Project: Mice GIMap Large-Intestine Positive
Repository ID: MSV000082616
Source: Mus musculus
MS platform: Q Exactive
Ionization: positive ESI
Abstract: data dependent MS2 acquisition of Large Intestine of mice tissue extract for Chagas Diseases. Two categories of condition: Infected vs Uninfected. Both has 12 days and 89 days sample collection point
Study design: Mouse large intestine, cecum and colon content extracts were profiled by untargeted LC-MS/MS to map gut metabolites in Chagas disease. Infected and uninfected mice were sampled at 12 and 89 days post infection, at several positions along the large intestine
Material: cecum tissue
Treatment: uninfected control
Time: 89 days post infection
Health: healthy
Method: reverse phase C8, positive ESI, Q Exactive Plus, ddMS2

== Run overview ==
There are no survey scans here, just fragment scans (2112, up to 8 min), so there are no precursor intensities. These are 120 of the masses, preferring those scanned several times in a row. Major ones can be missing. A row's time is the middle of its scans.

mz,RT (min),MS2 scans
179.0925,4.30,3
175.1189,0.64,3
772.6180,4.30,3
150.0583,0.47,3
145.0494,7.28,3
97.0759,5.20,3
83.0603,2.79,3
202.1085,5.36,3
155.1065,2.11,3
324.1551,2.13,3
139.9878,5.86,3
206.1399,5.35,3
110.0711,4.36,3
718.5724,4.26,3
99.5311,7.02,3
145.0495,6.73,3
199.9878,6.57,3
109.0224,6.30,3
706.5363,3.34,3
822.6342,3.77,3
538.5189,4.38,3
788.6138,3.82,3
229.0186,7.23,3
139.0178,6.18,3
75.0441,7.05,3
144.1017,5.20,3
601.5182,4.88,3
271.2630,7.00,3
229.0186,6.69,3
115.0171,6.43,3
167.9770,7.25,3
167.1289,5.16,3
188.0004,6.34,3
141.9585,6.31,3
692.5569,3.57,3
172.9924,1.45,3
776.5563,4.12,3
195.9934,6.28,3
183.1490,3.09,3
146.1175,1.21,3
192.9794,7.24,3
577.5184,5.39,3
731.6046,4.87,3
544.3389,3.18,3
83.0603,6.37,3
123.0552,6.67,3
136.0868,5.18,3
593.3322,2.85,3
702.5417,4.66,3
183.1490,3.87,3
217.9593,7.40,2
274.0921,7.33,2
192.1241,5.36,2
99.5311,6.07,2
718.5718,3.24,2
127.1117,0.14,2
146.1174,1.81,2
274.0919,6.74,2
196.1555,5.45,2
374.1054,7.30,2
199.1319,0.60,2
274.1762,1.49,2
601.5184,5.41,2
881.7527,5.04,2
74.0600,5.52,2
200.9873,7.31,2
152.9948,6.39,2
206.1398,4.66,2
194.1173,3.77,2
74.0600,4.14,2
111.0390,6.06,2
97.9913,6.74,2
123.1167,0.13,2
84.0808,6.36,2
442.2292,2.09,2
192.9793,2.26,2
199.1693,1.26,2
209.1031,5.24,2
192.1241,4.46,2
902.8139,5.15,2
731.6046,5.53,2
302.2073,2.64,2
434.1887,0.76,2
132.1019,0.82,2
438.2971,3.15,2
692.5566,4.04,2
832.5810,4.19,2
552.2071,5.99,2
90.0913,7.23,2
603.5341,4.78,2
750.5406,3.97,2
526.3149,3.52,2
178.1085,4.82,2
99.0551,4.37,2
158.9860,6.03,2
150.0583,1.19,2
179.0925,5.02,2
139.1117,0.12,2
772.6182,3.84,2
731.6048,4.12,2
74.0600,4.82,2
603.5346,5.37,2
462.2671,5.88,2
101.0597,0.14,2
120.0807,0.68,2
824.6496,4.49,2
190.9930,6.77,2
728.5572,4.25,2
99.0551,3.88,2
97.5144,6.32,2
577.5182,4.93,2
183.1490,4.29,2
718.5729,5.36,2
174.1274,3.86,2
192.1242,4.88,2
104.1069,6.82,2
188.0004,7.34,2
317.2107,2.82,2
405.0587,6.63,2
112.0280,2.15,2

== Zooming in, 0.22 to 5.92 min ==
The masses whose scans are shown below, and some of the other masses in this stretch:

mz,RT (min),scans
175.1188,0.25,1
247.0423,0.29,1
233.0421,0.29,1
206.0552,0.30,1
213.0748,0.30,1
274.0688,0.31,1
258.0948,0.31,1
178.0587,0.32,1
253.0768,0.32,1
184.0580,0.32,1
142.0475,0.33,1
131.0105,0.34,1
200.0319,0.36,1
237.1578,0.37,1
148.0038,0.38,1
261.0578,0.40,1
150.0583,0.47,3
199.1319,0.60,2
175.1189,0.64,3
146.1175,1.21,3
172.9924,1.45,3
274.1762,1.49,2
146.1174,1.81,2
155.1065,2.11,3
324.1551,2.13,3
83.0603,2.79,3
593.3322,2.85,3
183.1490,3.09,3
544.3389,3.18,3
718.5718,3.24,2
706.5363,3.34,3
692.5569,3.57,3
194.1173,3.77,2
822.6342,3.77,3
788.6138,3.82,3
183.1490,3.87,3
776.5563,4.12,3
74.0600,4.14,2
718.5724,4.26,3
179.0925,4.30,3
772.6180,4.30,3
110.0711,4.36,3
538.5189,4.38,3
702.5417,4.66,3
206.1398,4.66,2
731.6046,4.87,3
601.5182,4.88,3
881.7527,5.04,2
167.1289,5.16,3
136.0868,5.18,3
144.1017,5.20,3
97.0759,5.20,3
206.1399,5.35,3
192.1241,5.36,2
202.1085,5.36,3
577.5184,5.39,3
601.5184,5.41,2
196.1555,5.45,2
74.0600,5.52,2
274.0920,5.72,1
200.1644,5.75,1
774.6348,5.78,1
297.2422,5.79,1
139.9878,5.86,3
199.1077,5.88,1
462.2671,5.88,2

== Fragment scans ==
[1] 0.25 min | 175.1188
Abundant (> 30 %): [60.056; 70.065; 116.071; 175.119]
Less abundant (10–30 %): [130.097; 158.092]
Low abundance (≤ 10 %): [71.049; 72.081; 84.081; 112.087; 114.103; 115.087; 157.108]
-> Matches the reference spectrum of Arginine. Formula C6H14N4O2, ion [M+H]+, structure NC(=N)NCCCC(N)C(=O)O.
Peaks: 70.065 = C4H8N+; 71.049 = C4H7O+; 72.081 = C4H10N+; 112.087 = C5H10N3+ loss of CH5NO2; 116.071 = C5H10NO2+ (*CCCC(N)C(=O)O); 130.097 = C5H12N3O+ loss of CH3NO; 158.092 = C6H12N3O2+ loss of NH3; 175.119 = C6H15N4O2+ precursor

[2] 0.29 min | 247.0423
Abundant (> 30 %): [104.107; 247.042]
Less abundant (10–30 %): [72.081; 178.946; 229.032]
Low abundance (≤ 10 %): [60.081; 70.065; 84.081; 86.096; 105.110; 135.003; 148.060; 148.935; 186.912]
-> Mass differences fit H2O to 229.032.

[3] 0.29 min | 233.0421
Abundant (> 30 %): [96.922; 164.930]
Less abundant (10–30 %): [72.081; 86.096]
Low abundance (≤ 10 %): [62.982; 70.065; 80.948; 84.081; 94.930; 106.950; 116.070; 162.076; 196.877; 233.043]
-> By mass alone: 72.081 C4H10N+.

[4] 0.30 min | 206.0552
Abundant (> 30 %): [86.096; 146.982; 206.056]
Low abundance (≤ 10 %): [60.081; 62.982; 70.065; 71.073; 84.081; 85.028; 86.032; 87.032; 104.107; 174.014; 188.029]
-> Likely Phosphocholine, C[N+](C)(C)CCOP(=O)([O-])O (C5H14NO4P, [M+Na]+). (p = 0.89). Likely class: Organic phosphoric acids and derivatives.
Candidates for C5H14NO4P [M+Na]+, with the chance of each: Phosphocholine, C[N+](C)(C)CCOP(=O)([O-])O, p=0.89; none of these, p=0.11
Peaks: 70.065 = C4H8N+; 86.096 = C5H12N+; 146.982 = C2H5NaO4P+ loss of C3H9N; 206.056 = C5H14NNaO4P+ precursor

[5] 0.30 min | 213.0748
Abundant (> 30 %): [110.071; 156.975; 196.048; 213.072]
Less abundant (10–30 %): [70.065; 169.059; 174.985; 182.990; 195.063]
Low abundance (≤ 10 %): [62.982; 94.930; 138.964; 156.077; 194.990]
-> Appears at about the same time as scan 1, and the two masses fit one molecule, C6H14N4O2, as [M+H]+ there and [M+K]+ here. Without that clue: Mass differences fit NH3 to 196.048. By mass alone: 156.077 C6H10N3O2+, 110.071 C5H8N3+, 70.065 C4H8N+. Possible markers: 110.071 (histidine immonium), 70.065 (proline immonium).

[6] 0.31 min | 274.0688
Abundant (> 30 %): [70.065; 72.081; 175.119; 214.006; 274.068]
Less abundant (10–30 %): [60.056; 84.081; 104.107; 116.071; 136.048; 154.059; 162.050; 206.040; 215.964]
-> By mass alone: 116.071 C5H10NO2+, 104.107 C5H14NO+, 84.081 C5H10N+, 72.081 C4H10N+, 70.065 C4H8N+. Possible markers: 104.107 (choline), 84.081 (lysine or pipecolate immonium), 70.065 (proline immonium).

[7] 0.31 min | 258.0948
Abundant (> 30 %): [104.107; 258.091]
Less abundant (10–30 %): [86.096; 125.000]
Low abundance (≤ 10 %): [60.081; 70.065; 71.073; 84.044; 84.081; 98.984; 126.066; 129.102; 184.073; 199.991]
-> Tentative formulas, best first: C15H16NOS+ 0.75; C9H17NNaO6+ 0.24. Top candidate: [M+H]+ of C15H15NOS. If C15H16NOS+: assigned ions: 84.081 C5H10N+, 70.065 C4H8N+, 60.081 C3H10N+.

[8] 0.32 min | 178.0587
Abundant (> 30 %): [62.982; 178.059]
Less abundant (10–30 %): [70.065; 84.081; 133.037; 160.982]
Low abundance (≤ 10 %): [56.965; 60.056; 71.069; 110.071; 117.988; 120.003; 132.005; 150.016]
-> The ion is C6H9N3NaO2+.

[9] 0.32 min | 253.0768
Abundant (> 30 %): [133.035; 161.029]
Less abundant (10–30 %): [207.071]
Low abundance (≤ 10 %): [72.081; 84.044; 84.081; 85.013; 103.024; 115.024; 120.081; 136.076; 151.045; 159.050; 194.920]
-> Mass differences fit CH2O2 to 207.071. By mass alone: 84.081 C5H10N+.

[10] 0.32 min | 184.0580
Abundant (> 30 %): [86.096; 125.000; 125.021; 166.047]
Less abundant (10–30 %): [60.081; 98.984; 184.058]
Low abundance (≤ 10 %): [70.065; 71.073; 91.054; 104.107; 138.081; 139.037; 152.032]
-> Tentative composition C6H11NNaO4+. (p = 0.57).
Candidates for C6H11NO4 [M+Na]+, with the chance of each: Glutamic acid gamma methyl ester, COC(=O)CCC(N)C(=O)O, p=0.34; none of these, p=0.66
Peaks: 60.081 = C3H10N+; 125.021 = C4H6NaO3+ loss of C2H5NO; 139.037 = C5H8NaO3+ loss of CH3NO; 152.032 = C5H7NNaO3+ loss of CH4O; 166.047 = C6H9NNaO3+ loss of H2O; 184.058 = C6H11NNaO4+ precursor

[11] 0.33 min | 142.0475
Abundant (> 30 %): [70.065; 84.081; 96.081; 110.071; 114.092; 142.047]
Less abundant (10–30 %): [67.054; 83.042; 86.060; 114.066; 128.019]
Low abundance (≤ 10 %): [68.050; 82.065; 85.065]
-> Tentative composition C4H9NNaO3+.

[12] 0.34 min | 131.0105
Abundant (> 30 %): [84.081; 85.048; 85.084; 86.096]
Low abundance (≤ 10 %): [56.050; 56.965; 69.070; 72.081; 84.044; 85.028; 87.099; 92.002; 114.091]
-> No annotation.

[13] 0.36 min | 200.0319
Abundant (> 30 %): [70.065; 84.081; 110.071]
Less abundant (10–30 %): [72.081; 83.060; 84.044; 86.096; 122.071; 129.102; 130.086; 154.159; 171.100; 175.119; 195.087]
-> The ion is C9H7NNaO3+. This ion alone may not settle the call. Some main peaks are unassigned, so the spectrum may be mixed.

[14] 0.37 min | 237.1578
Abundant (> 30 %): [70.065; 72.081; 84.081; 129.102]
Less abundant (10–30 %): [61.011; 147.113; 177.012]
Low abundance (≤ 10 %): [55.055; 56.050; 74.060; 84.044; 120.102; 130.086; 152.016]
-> By mass alone: 147.113 C6H15N2O2+, 130.086 C6H12NO2+, 129.102 C6H13N2O+, 120.102 C5H14NO2+, 84.081 C5H10N+, 84.044 C4H6NO+, 74.060 C3H8NO+, 72.081 C4H10N+, 70.065 C4H8N+, 56.050 C3H6N+, 55.055 C4H7+. Possible markers: 84.081 (lysine or pipecolate immonium), 70.065 (proline immonium).

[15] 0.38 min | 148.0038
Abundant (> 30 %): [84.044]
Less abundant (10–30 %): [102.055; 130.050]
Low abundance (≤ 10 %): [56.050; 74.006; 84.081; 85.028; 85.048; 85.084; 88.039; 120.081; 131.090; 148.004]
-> The ion is C2H7NNaO3S+. This ion alone may not settle the call. Some main peaks are unassigned, so the spectrum may be mixed.

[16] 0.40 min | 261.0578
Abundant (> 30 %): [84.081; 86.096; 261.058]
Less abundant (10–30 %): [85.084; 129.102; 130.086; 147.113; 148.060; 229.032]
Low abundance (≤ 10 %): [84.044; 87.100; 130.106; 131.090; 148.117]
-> Mass differences fit CH4O to 229.032. By mass alone: 84.044 C4H6NO+.

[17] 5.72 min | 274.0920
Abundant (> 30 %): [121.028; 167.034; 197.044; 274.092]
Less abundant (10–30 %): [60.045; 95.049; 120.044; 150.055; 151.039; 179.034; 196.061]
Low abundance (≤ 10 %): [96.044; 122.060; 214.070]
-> The ion is C11H16NO7+. (p = 1.00). Likely class: Organooxygen compounds.
Peaks: 60.045 = C2H6NO+; 95.049 = C6H7O+; 96.044 = C5H6NO+; 120.044 = C7H6NO+; 121.028 = C7H5O2+; 122.060 = C7H8NO+; 150.055 = C8H8NO2+; 151.039 = C8H7O3+; 167.034 = C8H7O4+; 179.034 = C9H7O4+; 196.061 = C9H10NO4+ loss of C2H6O3; 197.044 = C9H9O5+ loss of C2H7NO2; 214.070 = C9H12NO5+ loss of C2H4O2; 274.092 = C11H16NO7+ precursor

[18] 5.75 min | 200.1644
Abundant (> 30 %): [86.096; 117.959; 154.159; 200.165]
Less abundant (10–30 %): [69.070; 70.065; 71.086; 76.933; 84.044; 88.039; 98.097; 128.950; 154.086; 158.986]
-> The ion is C11H22NO2+. (p = 0.99).
Peaks: 69.070 = C5H9+; 70.065 = C4H8N+; 71.086 = C5H11+; 84.044 = C4H6NO+; 86.096 = C5H12N+; 88.039 = C3H6NO2+; 98.097 = C6H12N+; 154.159 = C10H20N+ loss of CH2O2; 200.165 = C11H22NO2+ precursor

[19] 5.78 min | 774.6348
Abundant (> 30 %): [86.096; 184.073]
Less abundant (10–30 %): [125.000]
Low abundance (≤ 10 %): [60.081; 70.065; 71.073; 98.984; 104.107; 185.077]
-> Level 3: PC O-36:1 | C44H88NO7P | [M+H]+.
Peaks: 60.081 = C3H10N+; 86.096 = C5H12N+; 125.000 = C2H6O4P+; 184.073 = C5H15NO4P+

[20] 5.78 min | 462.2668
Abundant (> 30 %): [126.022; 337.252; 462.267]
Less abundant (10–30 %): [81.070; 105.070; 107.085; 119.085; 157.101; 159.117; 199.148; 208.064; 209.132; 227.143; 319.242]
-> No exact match. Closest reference: Taurocholic acid, CC(CCC(=O)NCCS(=O)(=O)O)C1CCC2C3C(O)CC4CC(O)CCC4(C)C3CC(O)C12C ([M+H-2H2O]+ 480.2778), shifted by -18.0106 (-H2O). That gives C26H40NO4S+. The link is tentative.
Peaks: 81.070 = C6H9+; 105.070 = C8H9+; 107.085 = C8H11+; 119.085 = C9H11+; 126.022 = C2H8NO3S+; 157.101 = C12H13+; 159.117 = C12H15+; 199.148 = C15H19+; 208.064 = C7H14NO4S+; 209.132 = C16H17+; 319.242 = C24H31+; 337.252 = C24H33O+; 462.267 = C26H40NO4S+ precursor

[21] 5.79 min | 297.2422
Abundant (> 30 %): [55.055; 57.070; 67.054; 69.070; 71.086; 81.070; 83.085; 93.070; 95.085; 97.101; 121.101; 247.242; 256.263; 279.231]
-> Lipid FA 18:2;O (C18H32O3, [M+H]+), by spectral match.
Peaks: 55.055 = C4H7+; 57.070 = C4H9+; 67.054 = C5H7+; 69.070 = C5H9+; 71.086 = C5H11+; 81.070 = C6H9+; 83.085 = C6H11+; 93.070 = C7H9+; 95.085 = C7H11+; 97.101 = C7H13+; 121.101 = C9H13+; 279.231 = C18H31O2+ loss of H2O

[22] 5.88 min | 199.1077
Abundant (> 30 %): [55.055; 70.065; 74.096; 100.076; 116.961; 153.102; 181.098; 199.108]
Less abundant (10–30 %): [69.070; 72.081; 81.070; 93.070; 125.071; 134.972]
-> The ion is C9H15N2O3+. (p = 0.97).
Peaks: 55.055 = C4H7+; 69.070 = C5H9+; 70.065 = C4H8N+; 72.081 = C4H10N+; 74.096 = C4H12N+; 81.070 = C6H9+; 93.070 = C7H9+; 100.076 = C5H10NO+ loss of C4H5NO2; 125.071 = C6H9N2O+ loss of C3H6O2; 153.102 = C8H13N2O+ loss of CH2O2; 181.098 = C9H13N2O2+ loss of H2O; 199.108 = C9H15N2O3+ precursor

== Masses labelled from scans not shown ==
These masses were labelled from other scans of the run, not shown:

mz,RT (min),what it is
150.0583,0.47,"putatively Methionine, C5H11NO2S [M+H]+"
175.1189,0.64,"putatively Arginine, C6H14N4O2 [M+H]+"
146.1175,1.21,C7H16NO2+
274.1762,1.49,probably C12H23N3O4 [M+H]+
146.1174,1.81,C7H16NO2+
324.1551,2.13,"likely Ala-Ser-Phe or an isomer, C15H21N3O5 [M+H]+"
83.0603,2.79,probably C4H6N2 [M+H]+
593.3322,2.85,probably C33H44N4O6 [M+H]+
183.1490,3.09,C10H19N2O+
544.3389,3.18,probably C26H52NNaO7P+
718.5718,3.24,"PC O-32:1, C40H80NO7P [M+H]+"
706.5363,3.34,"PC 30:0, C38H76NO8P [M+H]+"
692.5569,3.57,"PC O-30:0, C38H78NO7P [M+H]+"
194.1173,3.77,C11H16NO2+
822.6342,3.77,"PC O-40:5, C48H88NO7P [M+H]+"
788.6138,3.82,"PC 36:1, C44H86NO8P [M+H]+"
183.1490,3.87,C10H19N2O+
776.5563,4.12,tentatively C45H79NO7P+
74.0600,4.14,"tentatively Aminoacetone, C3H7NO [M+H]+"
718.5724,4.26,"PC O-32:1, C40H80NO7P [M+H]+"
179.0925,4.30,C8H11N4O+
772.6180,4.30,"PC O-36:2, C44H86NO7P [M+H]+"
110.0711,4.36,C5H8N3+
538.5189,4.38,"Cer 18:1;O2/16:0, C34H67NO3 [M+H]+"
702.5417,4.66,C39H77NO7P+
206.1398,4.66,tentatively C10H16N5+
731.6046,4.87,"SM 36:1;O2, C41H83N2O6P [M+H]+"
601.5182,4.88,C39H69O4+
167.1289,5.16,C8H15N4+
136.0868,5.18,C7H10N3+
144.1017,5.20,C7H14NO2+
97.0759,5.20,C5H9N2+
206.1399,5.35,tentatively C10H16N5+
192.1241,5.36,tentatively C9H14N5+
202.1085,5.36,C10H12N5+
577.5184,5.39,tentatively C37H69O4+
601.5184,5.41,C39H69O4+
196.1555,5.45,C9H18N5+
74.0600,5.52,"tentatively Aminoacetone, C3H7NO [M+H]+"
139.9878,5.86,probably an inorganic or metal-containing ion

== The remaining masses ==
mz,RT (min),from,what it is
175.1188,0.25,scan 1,"putatively Arginine, C6H14N4O2 [M+H]+"
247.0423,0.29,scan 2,unassigned
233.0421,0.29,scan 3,unassigned
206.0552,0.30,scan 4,"likely Phosphocholine, C5H14NO4P [M+Na]+"
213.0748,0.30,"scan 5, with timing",probably [M+K]+ of the molecule that gives 175.1188 (putatively Arginine)
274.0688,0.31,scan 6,unassigned
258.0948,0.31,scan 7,unassigned
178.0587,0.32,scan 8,probably C6H9N3NaO2+
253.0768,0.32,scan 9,unassigned
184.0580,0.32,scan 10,tentatively C6H11NNaO4+
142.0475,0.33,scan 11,tentatively C4H9NNaO3+
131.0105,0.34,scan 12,unassigned
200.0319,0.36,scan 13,probably C9H7NNaO3+ (the spectrum may be mixed)
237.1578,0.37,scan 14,unassigned
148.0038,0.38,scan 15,probably C2H7NNaO3S+ (the spectrum may be mixed)
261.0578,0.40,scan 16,unassigned
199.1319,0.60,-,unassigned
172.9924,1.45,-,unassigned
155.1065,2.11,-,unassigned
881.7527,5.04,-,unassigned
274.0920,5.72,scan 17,C11H16NO7+
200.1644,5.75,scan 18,C11H22NO2+
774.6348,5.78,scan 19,"PC O-36:1, C44H88NO7P [M+H]+"
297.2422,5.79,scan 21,"putatively FA 18:2;O, C18H32O3 [M+H]+"
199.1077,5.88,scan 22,C9H15N2O3+
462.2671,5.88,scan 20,C26H40NO4S+

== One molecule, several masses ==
- At 0.25 min, 2 masses probably come from one molecule, putatively Arginine (C6H14N4O2): 175.1188 [M+H]+ and 213.0748 [M+K]+.